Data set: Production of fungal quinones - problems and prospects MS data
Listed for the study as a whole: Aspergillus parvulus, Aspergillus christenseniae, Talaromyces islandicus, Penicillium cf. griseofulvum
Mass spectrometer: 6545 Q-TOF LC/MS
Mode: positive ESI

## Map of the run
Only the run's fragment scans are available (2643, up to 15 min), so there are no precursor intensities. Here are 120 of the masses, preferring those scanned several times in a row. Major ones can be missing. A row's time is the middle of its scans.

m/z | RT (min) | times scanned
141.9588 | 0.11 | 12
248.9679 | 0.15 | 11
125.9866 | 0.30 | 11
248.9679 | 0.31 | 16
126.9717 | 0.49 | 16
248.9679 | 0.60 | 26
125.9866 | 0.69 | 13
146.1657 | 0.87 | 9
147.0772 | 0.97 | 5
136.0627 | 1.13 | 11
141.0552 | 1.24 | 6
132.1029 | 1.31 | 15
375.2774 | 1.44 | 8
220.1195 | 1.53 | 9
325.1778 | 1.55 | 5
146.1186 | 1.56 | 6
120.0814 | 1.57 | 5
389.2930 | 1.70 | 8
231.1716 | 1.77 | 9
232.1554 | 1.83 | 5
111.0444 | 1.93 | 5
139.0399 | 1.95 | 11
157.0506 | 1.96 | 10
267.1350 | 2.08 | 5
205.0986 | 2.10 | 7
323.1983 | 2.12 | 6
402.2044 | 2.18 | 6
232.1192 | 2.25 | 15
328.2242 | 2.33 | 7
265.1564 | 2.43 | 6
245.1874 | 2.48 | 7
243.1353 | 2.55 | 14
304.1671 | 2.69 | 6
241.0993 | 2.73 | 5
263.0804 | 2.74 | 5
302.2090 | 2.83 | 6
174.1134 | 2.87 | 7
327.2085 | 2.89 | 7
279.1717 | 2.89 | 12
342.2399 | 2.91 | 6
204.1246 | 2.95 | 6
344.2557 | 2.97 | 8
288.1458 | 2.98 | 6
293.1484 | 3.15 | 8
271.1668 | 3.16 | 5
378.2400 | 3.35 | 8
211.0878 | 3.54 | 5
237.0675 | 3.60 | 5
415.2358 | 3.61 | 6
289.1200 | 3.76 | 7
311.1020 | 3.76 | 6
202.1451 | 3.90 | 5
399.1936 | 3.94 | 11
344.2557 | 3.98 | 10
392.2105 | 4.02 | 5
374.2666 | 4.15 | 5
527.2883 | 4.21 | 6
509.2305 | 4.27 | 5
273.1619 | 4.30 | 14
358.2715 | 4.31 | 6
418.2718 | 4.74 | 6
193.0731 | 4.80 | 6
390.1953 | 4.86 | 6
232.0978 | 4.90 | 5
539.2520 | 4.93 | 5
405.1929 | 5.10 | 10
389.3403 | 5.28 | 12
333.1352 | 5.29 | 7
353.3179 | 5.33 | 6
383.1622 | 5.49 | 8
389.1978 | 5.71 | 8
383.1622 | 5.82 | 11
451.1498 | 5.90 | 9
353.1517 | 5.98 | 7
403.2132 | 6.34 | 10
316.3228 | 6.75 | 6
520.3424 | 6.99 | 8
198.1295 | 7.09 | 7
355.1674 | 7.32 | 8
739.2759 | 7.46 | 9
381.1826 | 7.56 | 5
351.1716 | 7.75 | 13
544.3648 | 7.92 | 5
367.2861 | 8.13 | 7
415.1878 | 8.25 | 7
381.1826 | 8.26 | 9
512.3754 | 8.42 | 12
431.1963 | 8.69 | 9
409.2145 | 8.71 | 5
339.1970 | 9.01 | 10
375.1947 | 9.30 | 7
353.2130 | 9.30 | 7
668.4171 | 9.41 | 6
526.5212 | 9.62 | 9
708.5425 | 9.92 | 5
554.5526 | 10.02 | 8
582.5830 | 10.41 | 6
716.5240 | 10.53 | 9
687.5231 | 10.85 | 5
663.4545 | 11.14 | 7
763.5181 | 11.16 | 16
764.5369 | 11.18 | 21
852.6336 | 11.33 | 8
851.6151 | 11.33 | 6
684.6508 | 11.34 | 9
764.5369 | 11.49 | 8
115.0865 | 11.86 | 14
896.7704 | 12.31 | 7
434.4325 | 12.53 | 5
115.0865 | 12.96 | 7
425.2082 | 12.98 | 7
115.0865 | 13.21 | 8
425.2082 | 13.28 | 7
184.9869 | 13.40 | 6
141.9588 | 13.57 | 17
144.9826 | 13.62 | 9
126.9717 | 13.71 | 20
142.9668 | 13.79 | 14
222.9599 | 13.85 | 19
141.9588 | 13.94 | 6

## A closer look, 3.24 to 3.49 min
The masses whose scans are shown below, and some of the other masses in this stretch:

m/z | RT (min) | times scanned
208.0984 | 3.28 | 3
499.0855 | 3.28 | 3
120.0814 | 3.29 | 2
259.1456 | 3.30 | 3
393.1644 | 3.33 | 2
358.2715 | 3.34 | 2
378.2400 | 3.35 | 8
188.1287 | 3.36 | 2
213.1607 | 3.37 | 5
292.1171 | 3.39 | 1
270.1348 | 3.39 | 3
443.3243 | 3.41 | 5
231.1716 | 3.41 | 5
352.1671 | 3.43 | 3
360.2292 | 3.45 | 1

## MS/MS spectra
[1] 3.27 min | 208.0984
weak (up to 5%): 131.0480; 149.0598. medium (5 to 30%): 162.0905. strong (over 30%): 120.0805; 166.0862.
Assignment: Level 2: N-acetylphenylalanine | C11H13NO3 | [M+H]+ | CC(=O)NC(Cc1ccccc1)C(=O)O.
Peak assignments:
- 120.0805 = C8H10N+ phenylalanine immonium
- 131.0480 = C9H7O+ (loss of C2H7NO2)
- 149.0598 = C9H9O2+ (piece *C(Cc1ccccc1)C(=O)O)
- 162.0905 = C10H12NO+ (loss of CH2O2)
- 166.0862 = C9H12NO2+ (loss of C2H2O)

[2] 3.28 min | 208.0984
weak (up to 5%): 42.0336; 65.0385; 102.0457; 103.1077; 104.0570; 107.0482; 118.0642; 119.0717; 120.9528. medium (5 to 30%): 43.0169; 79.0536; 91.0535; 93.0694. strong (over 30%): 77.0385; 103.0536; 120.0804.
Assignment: [M+H]+, C11H13NO3, CC(=O)NC(Cc1ccccc1)C(=O)O, N-acetylphenylalanine [level 2]. (Organic acids and derivatives > Carboxylic acids and derivatives).
Peak assignments:
- 42.0336 = C2H4N+
- 43.0169 = C2H3O+
- 65.0385 = C5H5+
- 77.0385 = C6H5+ phenyl
- 79.0536 = C6H7+ (piece *c1ccccc1)
- 91.0535 = C7H7+ benzyl/tropylium
- 93.0694 = C7H9+ (piece *Cc1ccccc1)
- 103.0536 = C8H7+
- 107.0482 = C7H7O+
- 118.0642 = C8H8N+ (loss of C3H6O3)
- 120.0804 = C8H10N+ phenylalanine immonium

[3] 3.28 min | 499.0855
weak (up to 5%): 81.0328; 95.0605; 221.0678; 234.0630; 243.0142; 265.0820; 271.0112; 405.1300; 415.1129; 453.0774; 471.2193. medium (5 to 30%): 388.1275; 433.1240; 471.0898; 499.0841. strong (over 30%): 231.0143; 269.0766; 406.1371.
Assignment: Best ion formula, uncertain: C20H23N2O9S2+. Estimated probability 0.66.
Peak assignments:
- 388.1275 = C19H20N2O7+•
- 406.1371 = C19H22N2O8+•
- 433.1240 = C20H21N2O9+ (loss of H2S2)
- 471.0898 = C19H23N2O8S2+ (loss of CO)
- 499.0841 = C20H23N2O9S2+ precursor
Chance of each structure for C20H22N2O9S2 [M+H]+:
- Pretrichodermamide A, COc1ccc(C2SSC34CC5(O)C(O)C=CC(O)C5ON3C(=O)C2NC4=O)c(O)c1OC (0.45)
- none of these (0.55)

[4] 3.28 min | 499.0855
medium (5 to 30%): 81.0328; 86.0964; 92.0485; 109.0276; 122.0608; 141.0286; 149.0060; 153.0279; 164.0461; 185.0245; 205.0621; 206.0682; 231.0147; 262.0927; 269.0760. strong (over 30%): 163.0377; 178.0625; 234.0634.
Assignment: Low-mass fragments fit 141.0286 C5H5N2O3+, 122.0608 C7H8NO+, 86.0964 C5H12N+. No confident formula. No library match.

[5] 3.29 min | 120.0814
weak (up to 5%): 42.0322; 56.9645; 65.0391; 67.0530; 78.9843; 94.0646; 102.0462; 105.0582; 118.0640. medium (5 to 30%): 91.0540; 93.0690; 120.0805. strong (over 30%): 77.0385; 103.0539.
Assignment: Composition C8H10N+; not identified further. May be an in-source fragment. Estimated probability 1.00.
Peak assignments:
- 77.0385 = C6H5+ (loss of C2H5N)
- 91.0540 = C7H7+ (loss of CH3N)
- 93.0690 = C7H9+ (loss of HCN)
- 103.0539 = C8H7+ (loss of NH3)
- 120.0805 = C8H10N+ precursor

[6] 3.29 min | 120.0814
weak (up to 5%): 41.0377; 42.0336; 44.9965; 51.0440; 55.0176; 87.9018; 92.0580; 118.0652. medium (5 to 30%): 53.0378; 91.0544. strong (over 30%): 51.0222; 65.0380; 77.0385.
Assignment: Composition C8H10N+; not identified further. Estimated probability 1.00. Likely class: Benzene and substituted derivatives. May be an in-source fragment.
Peak assignments:
- 51.0222 = C4H3+ (loss of C4H7N)
- 53.0378 = C4H5+ (loss of C4H5N)
- 65.0380 = C5H5+ (loss of C3H5N)
- 77.0385 = C6H5+ (loss of C2H5N)
- 91.0544 = C7H7+ (loss of CH3N)

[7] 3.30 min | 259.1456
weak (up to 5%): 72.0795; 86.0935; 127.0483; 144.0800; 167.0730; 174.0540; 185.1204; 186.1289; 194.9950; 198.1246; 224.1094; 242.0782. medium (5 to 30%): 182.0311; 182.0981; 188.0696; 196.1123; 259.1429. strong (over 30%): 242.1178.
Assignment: Tentatively CCCC1NC(C(=O)O)Cc2c1[nH]c1ccccc21 (C15H18N2O2, [M+H]+). Estimated probability 0.51.
Peak assignments:
- 188.0696 = C11H10NO2+ (loss of C4H9N)
- 196.1123 = C14H14N+ (loss of CH5NO2)
- 242.1178 = C15H16NO2+ (loss of NH3)
- 259.1429 = C15H19N2O2+ precursor
Chance of each structure for C15H18N2O2 [M+H]+:
- CCCC1NC(C(=O)O)Cc2c1[nH]c1ccccc21 (0.51)
- CCC1(C)NC(C(=O)O)Cc2c1[nH]c1ccccc21 (0.06)
- CC(C)C1NC(C(=O)O)Cc2c1[nH]c1ccccc21 (0.03)
- none of these (0.40)

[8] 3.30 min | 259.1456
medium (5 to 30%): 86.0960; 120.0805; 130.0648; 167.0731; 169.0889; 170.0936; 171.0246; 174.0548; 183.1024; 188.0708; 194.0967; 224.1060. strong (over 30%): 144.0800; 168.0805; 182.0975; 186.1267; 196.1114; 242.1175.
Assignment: Likely formula C15H18N2O2 ([M+H]+, ion C15H19N2O2+). Estimated probability 0.95.
Peak assignments:
- 86.0960 = C5H12N+
- 120.0805 = C8H10N+
- 130.0648 = C9H8N+
- 144.0800 = C10H10N+
- 167.0731 = C12H9N+•
- 168.0805 = C12H10N+ (loss of C3H9NO2)
- 174.0548 = C10H8NO2+ (loss of C5H11N)
- 186.1267 = C13H16N+ (loss of C2H3NO2)
- 188.0708 = C11H10NO2+ (loss of C4H9N)
- 194.0967 = C14H12N+
- 196.1114 = C14H14N+ (loss of CH5NO2)
- 224.1060 = C15H14NO+ (loss of H2O + NH3)
- 242.1175 = C15H16NO2+ (loss of NH3)
Chance of each structure for C15H18N2O2 [M+H]+:
- CCCC1NC(C(=O)O)Cc2c1[nH]c1ccccc21 (0.29)
- CCC1(C)NC(C(=O)O)Cc2c1[nH]c1ccccc21 (0.09)
- CC(C)C1NC(C(=O)O)Cc2c1[nH]c1ccccc21 (0.05)
- none of these (0.57)

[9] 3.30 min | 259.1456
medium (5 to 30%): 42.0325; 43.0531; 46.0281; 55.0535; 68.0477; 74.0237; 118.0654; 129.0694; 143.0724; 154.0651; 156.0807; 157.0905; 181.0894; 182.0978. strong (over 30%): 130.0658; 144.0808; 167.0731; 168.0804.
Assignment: Likely formula C15H18N2O2 ([M+H]+, ion C15H19N2O2+). Estimated probability 0.94. Likely class: Harmala alkaloids.
Peak assignments:
- 43.0531 = C3H7+
- 46.0281 = CH4NO+
- 55.0535 = C4H7+
- 74.0237 = C2H4NO2+
- 118.0654 = C8H8N+
- 129.0694 = C10H9+
- 130.0658 = C9H8N+
- 143.0724 = C10H9N+•
- 144.0808 = C10H10N+
- 154.0651 = C11H8N+
- 156.0807 = C11H10N+
- 167.0731 = C12H9N+•
- 168.0804 = C12H10N+ (loss of C3H9NO2)
Chance of each structure for C15H18N2O2 [M+H]+:
- CCCC1NC(C(=O)O)Cc2c1[nH]c1ccccc21 (0.15)
- CC(C)C1NC(C(=O)O)Cc2c1[nH]c1ccccc21 (0.07)
- CCC1NC(C(=O)OC)Cc2c1[nH]c1ccccc21 (0.04)
- none of these (0.74)

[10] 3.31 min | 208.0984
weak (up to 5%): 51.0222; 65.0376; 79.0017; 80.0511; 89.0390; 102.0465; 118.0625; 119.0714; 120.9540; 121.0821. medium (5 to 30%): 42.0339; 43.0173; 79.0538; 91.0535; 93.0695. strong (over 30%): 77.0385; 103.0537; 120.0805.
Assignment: Putatively N-acetylphenylalanine (C11H13NO3, [M+H]+): CC(=O)NC(Cc1ccccc1)C(=O)O.
Peak assignments:
- 42.0339 = C2H4N+
- 43.0173 = C2H3O+
- 51.0222 = C4H3+
- 65.0376 = C5H5+
- 77.0385 = C6H5+ phenyl
- 79.0538 = C6H7+ (piece *c1ccccc1)
- 91.0535 = C7H7+ benzyl/tropylium
- 93.0695 = C7H9+ (piece *Cc1ccccc1)
- 103.0537 = C8H7+
- 120.0805 = C8H10N+ phenylalanine immonium

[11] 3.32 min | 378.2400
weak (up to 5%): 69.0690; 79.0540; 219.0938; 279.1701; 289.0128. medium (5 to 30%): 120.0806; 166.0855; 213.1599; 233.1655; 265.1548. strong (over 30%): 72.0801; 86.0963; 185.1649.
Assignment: Likely formula C20H31N3O4 ([M+H]+, ion C20H32N3O4+). Estimated probability 0.99. Likely class: Polypeptides.
Peak assignments:
- 72.0801 = C4H10N+
- 86.0963 = C5H12N+
- 120.0806 = C8H10N+
- 166.0855 = C9H12NO2+
- 185.1649 = C10H21N2O+
- 213.1599 = C11H21N2O2+
- 233.1655 = C14H21N2O+
- 265.1548 = C14H21N2O3+
Chance of each structure for C20H31N3O4 [M+H]+:
- Ile-Val-Phe, CCC(C)C(N)C(=O)NC(C(=O)NC(Cc1ccccc1)C(=O)O)C(C)C (0.44)
- Leu-Val-Phe, CC(C)CC(N)C(=O)NC(C(=O)NC(Cc1ccccc1)C(=O)O)C(C)C (0.04)
- Val-Ile-Phe, CCC(C)C(NC(=O)C(N)C(C)C)C(=O)NC(Cc1ccccc1)C(=O)O (0.03)
- none of these (0.49)

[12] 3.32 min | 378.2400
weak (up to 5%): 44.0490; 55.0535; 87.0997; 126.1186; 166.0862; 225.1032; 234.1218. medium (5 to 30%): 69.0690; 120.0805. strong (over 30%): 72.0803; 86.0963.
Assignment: Likely formula C20H31N3O4 ([M+H]+, ion C20H32N3O4+). Estimated probability 1.00. Likely class: Polypeptides.
Peak assignments:
- 44.0490 = C2H6N+
- 69.0690 = C5H9+
- 72.0803 = C4H10N+
- 86.0963 = C5H12N+
- 120.0805 = C8H10N+
Chance of each structure for C20H31N3O4 [M+H]+:
- Ile-Val-Phe, CCC(C)C(N)C(=O)NC(C(=O)NC(Cc1ccccc1)C(=O)O)C(C)C (0.25)
- none of these (0.75)

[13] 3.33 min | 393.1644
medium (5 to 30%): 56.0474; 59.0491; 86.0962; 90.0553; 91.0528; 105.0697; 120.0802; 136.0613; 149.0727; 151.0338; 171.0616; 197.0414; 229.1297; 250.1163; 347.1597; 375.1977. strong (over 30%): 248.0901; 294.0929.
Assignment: Low-mass fragments fit 120.0802 C8H10N+, 105.0697 C8H9+, 90.0553 C3H8NO2+, 86.0962 C5H12N+, 59.0491 C3H7O+. Commonly read as 86.0962 (leucine or isoleucine immonium), though other structures fit. No confident formula. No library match.

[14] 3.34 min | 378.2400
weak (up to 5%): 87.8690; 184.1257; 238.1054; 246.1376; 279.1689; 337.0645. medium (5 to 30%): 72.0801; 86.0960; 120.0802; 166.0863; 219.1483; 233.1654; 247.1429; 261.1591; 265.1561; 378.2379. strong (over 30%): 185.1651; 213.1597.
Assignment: Tentatively Ile-Val-Phe, CCC(C)C(N)C(=O)NC(C(=O)NC(Cc1ccccc1)C(=O)O)C(C)C or a related isomer (C20H31N3O4, [M+H]+). Estimated probability 0.52. Likely class: Polypeptides.
Peak assignments:
- 72.0801 = C4H10N+
- 86.0960 = C5H12N+
- 120.0802 = C8H10N+
- 166.0863 = C9H12NO2+
- 185.1651 = C10H21N2O+
- 213.1597 = C11H21N2O2+
- 219.1483 = C13H19N2O+
- 233.1654 = C14H21N2O+
- 247.1429 = C14H19N2O2+
- 261.1591 = C15H21N2O2+
- 279.1689 = C15H23N2O3+ (loss of C5H9NO)
- 378.2379 = C20H32N3O4+ precursor
Chance of each structure for C20H31N3O4 [M+H]+:
- Ile-Val-Phe, CCC(C)C(N)C(=O)NC(C(=O)NC(Cc1ccccc1)C(=O)O)C(C)C (0.12)
- Leu-Val-Phe, CC(C)CC(N)C(=O)NC(C(=O)NC(Cc1ccccc1)C(=O)O)C(C)C (0.10)
- Val-Leu-Phe, CC(C)CC(NC(=O)C(N)C(C)C)C(=O)NC(Cc1ccccc1)C(=O)O (0.07)
- Val-Ile-Phe, CCC(C)C(NC(=O)C(N)C(C)C)C(=O)NC(Cc1ccccc1)C(=O)O (0.06)
- none of these (0.65)

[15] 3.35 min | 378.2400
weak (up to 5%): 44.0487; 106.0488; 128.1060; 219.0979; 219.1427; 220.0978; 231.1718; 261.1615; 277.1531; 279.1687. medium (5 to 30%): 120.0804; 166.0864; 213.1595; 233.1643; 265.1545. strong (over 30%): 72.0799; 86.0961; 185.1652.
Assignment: Likely formula C20H31N3O4 ([M+H]+, ion C20H32N3O4+). Estimated probability 0.99.
Peak assignments:
- 72.0799 = C4H10N+
- 86.0961 = C5H12N+
- 120.0804 = C8H10N+
- 166.0864 = C9H12NO2+
- 185.1652 = C10H21N2O+
- 213.1595 = C11H21N2O2+
- 233.1643 = C14H21N2O+
- 265.1545 = C14H21N2O3+
- 279.1687 = C15H23N2O3+ (loss of C5H9NO)
Chance of each structure for C20H31N3O4 [M+H]+:
- Val-Leu-Phe, CC(C)CC(NC(=O)C(N)C(C)C)C(=O)NC(Cc1ccccc1)C(=O)O (0.19)
- Val-Ile-Phe, CCC(C)C(NC(=O)C(N)C(C)C)C(=O)NC(Cc1ccccc1)C(=O)O (0.08)
- none of these (0.73)

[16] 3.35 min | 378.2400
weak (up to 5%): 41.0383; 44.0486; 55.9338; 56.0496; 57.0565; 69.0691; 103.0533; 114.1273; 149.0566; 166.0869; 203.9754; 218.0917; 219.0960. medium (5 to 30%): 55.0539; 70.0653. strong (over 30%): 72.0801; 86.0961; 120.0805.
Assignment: Likely formula C20H31N3O4 ([M+H]+, ion C20H32N3O4+). Estimated probability 0.99.
Peak assignments:
- 55.0539 = C4H7+
- 69.0691 = C5H9+
- 70.0653 = C4H8N+
- 72.0801 = C4H10N+
- 86.0961 = C5H12N+
- 120.0805 = C8H10N+
Chance of each structure for C20H31N3O4 [M+H]+:
- Ile-Val-Phe, CCC(C)C(N)C(=O)NC(C(=O)NC(Cc1ccccc1)C(=O)O)C(C)C (0.25)
- none of these (0.75)

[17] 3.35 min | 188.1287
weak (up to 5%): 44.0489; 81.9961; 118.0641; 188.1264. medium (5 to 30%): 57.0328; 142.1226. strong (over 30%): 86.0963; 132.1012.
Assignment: Likely formula C9H17NO3 ([M+H]+, ion C9H18NO3+). Estimated probability 0.98. Likely class: Carboxylic acids and derivatives.
Peak assignments:
- 57.0328 = C3H5O+
- 86.0963 = C5H12N+
- 132.1012 = C6H14NO2+ (loss of C3H4O)
- 142.1226 = C8H16NO+ (loss of CH2O2)
- 188.1264 = C9H18NO3+ precursor
Chance of each structure for C9H17NO3 [M+H]+:
- 4-methyl-2-(propanoylamino)pentanoic acid, CCC(=O)NC(CC(C)C)C(=O)O (0.22)
- none of these (0.78)

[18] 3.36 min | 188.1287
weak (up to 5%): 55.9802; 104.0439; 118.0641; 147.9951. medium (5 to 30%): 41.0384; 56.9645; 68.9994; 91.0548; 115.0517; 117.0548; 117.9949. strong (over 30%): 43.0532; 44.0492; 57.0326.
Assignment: Likely formula C9H17NO3 ([M+H]+, ion C9H18NO3+). Estimated probability 0.92. Likely class: Carboxylic acids and derivatives.
Peak assignments:
- 41.0384 = C3H5+
- 43.0532 = C3H7+
- 44.0492 = C2H6N+
- 57.0326 = C3H5O+
- 91.0548 = C7H7+

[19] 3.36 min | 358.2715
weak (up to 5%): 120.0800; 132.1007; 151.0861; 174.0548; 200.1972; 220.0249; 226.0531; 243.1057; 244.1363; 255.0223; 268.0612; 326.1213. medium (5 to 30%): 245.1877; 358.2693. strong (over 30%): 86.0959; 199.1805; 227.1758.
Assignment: Likely formula C18H35N3O4 ([M+H]+, ion C18H36N3O4+). Estimated probability 0.94.
Peak assignments:
- 86.0959 = C5H12N+
- 199.1805 = C11H23N2O+
- 227.1758 = C12H23N2O2+
- 358.2693 = C18H36N3O4+ precursor
Chance of each structure for C18H35N3O4 [M+H]+:
- Leu-leu-leu, CC(C)CC(N)C(=O)NC(CC(C)C)C(=O)NC(CC(C)C)C(=O)O (0.15)
- Ile-Ile-Ile, CCC(C)C(N)C(=O)NC(C(=O)NC(C(=O)O)C(C)CC)C(C)CC (0.04)
- none of these (0.81)

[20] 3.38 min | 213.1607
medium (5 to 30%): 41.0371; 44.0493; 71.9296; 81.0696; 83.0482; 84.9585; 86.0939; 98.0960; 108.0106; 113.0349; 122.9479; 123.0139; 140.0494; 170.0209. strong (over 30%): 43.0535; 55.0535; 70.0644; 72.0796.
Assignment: Composition C11H21N2O2+; not identified further. Estimated probability 0.94.
Peak assignments:
- 43.0535 = C3H7+
- 44.0493 = C2H6N+
- 55.0535 = C4H7+
- 70.0644 = C4H8N+
- 72.0796 = C4H10N+
- 81.0696 = C6H9+
- 83.0482 = C5H7O+
- 98.0960 = C6H12N+
- 113.0349 = C4H5N2O2+

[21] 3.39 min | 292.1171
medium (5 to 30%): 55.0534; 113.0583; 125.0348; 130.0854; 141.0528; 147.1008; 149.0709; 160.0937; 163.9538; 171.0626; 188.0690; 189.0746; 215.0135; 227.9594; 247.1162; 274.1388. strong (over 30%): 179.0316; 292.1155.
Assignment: Best ion formula, uncertain: C13H19NNaO5+. Estimated probability 0.55.
Peak assignments:
- 55.0534 = C4H7+
- 113.0583 = C6H9O2+
- 130.0854 = C6H12NO2+
- 141.0528 = C5H10NaO3+
- 147.1008 = C7H15O3+
- 171.0626 = C6H12NaO4+
- 179.0316 = C7H8NaO4+
- 189.0746 = C8H13O5+
- 247.1162 = C12H18NNaO3+•
- 292.1155 = C13H19NNaO5+ precursor

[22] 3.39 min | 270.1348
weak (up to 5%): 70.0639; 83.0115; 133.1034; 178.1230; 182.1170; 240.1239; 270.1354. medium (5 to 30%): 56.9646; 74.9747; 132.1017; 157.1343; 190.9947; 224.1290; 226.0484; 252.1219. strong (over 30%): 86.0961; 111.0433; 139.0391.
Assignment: Likely formula C13H19NO5 ([M+H]+, ion C13H20NO5+). Estimated probability 0.93. Likely class: Carboxylic acids and derivatives.
Peak assignments:
- 86.0961 = C5H12N+
- 111.0433 = C6H7O2+
- 132.1017 = C6H14NO2+
- 139.0391 = C7H7O3+
- 224.1290 = C12H18NO3+ (loss of CH2O2)
- 240.1239 = C12H18NO4+ (loss of CH2O)
- 252.1219 = C13H18NO4+ (loss of H2O)
- 270.1354 = C13H20NO5+ precursor

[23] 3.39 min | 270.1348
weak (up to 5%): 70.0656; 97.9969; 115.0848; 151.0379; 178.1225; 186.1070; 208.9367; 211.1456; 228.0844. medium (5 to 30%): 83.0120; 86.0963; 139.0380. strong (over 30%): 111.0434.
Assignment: Best ion formula, uncertain: C13H20NO5+. Estimated probability 0.90.
Peak assignments:
- 83.0120 = C4H3O2+
- 86.0963 = C5H12N+
- 111.0434 = C6H7O2+
- 139.0380 = C7H7O3+

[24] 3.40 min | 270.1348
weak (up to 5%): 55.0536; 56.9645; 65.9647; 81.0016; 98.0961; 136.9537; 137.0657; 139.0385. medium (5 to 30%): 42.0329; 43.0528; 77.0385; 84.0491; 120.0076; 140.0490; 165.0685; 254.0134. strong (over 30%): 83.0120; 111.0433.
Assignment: Best ion formula, uncertain: C13H20NO5+. Estimated probability 0.88. Likely class: Carboxylic acids and derivatives. This scan alone may not settle the call.
Peak assignments:
- 42.0329 = C2H4N+
- 77.0385 = C6H5+
- 83.0120 = C4H3O2+
- 111.0433 = C6H7O2+
- 140.0490 = C10H6N+

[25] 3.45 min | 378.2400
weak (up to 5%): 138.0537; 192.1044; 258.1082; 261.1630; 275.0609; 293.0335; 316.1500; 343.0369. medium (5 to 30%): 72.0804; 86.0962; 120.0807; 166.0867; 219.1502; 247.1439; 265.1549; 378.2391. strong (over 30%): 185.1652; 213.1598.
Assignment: Tentatively Ile-Val-Phe, CCC(C)C(N)C(=O)NC(C(=O)NC(Cc1ccccc1)C(=O)O)C(C)C or a related isomer (C20H31N3O4, [M+H]+). Estimated probability 0.52. Likely class: Polypeptides.
Peak assignments:
- 72.0804 = C4H10N+
- 86.0962 = C5H12N+
- 120.0807 = C8H10N+
- 166.0867 = C9H12NO2+
- 185.1652 = C10H21N2O+
- 213.1598 = C11H21N2O2+
- 247.1439 = C14H19N2O2+
- 265.1549 = C14H21N2O3+
- 378.2391 = C20H32N3O4+ precursor
Chance of each structure for C20H31N3O4 [M+H]+:
- Ile-Val-Phe, CCC(C)C(N)C(=O)NC(C(=O)NC(Cc1ccccc1)C(=O)O)C(C)C (0.12)
- Leu-Val-Phe, CC(C)CC(N)C(=O)NC(C(=O)NC(Cc1ccccc1)C(=O)O)C(C)C (0.10)
- Val-Leu-Phe, CC(C)CC(NC(=O)C(N)C(C)C)C(=O)NC(Cc1ccccc1)C(=O)O (0.07)
- Val-Ile-Phe, CCC(C)C(NC(=O)C(N)C(C)C)C(=O)NC(Cc1ccccc1)C(=O)O (0.06)
- none of these (0.65)

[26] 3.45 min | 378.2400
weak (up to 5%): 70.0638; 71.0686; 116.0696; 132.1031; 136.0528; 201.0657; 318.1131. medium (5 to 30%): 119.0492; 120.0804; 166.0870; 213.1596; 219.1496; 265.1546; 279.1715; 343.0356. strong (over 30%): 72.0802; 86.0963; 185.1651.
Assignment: Likely formula C20H31N3O4 ([M+H]+, ion C20H32N3O4+). Estimated probability 0.97. Likely class: Polypeptides.
Peak assignments:
- 72.0802 = C4H10N+
- 86.0963 = C5H12N+
- 119.0492 = C8H7O+
- 120.0804 = C8H10N+
- 166.0870 = C9H12NO2+
- 185.1651 = C10H21N2O+
- 213.1596 = C11H21N2O2+
- 219.1496 = C13H19N2O+
- 265.1546 = C14H21N2O3+
Chance of each structure for C20H31N3O4 [M+H]+:
- Val-Leu-Phe, CC(C)CC(NC(=O)C(N)C(C)C)C(=O)NC(Cc1ccccc1)C(=O)O (0.19)
- Val-Ile-Phe, CCC(C)C(NC(=O)C(N)C(C)C)C(=O)NC(Cc1ccccc1)C(=O)O (0.08)
- none of these (0.73)

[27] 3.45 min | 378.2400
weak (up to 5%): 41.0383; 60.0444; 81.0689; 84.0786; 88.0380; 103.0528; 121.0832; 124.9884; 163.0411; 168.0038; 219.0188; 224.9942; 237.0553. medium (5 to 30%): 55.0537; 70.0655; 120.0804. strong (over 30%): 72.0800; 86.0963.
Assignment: Likely formula C20H31N3O4 ([M+H]+, ion C20H32N3O4+). Estimated probability 0.97. Likely class: Polypeptides.
Peak assignments:
- 55.0537 = C4H7+
- 70.0655 = C4H8N+
- 72.0800 = C4H10N+
- 81.0689 = C6H9+
- 86.0963 = C5H12N+
- 120.0804 = C8H10N+
Chance of each structure for C20H31N3O4 [M+H]+:
- Ile-Val-Phe, CCC(C)C(N)C(=O)NC(C(=O)NC(Cc1ccccc1)C(=O)O)C(C)C (0.25)
- none of these (0.75)

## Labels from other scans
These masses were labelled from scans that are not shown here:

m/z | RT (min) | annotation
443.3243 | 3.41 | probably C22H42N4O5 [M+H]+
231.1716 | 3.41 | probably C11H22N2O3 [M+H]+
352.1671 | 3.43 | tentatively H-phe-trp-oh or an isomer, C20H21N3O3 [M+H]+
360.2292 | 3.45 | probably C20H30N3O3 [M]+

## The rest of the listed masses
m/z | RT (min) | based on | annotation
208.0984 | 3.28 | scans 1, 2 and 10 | putatively N-acetylphenylalanine, C11H13NO3 [M+H]+
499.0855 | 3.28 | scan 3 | tentatively C20H23N2O9S2+
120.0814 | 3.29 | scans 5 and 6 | C8H10N+
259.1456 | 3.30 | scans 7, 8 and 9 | tentatively CCCC1NC(C(=O)O)Cc2c1[nH]c1ccccc21, C15H18N2O2 [M+H]+
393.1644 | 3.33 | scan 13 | unknown
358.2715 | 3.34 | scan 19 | probably C18H35N3O4 [M+H]+
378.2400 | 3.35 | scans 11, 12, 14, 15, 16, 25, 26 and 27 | tentatively Ile-Val-Phe or an isomer, C20H31N3O4 [M+H]+
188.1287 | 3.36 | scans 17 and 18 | probably C9H17NO3 [M+H]+
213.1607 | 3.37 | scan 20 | C11H21N2O2+
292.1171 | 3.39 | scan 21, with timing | probably [M+Na]+ of the molecule that gives 270.1348 (C13H19NO5)
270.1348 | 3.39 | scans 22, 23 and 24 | probably C13H19NO5 [M+H]+

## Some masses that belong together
- At 3.39 min, 2 masses probably come from one molecule, C13H19NO5: 270.1348 [M+H]+ and 292.1171 [M+Na]+.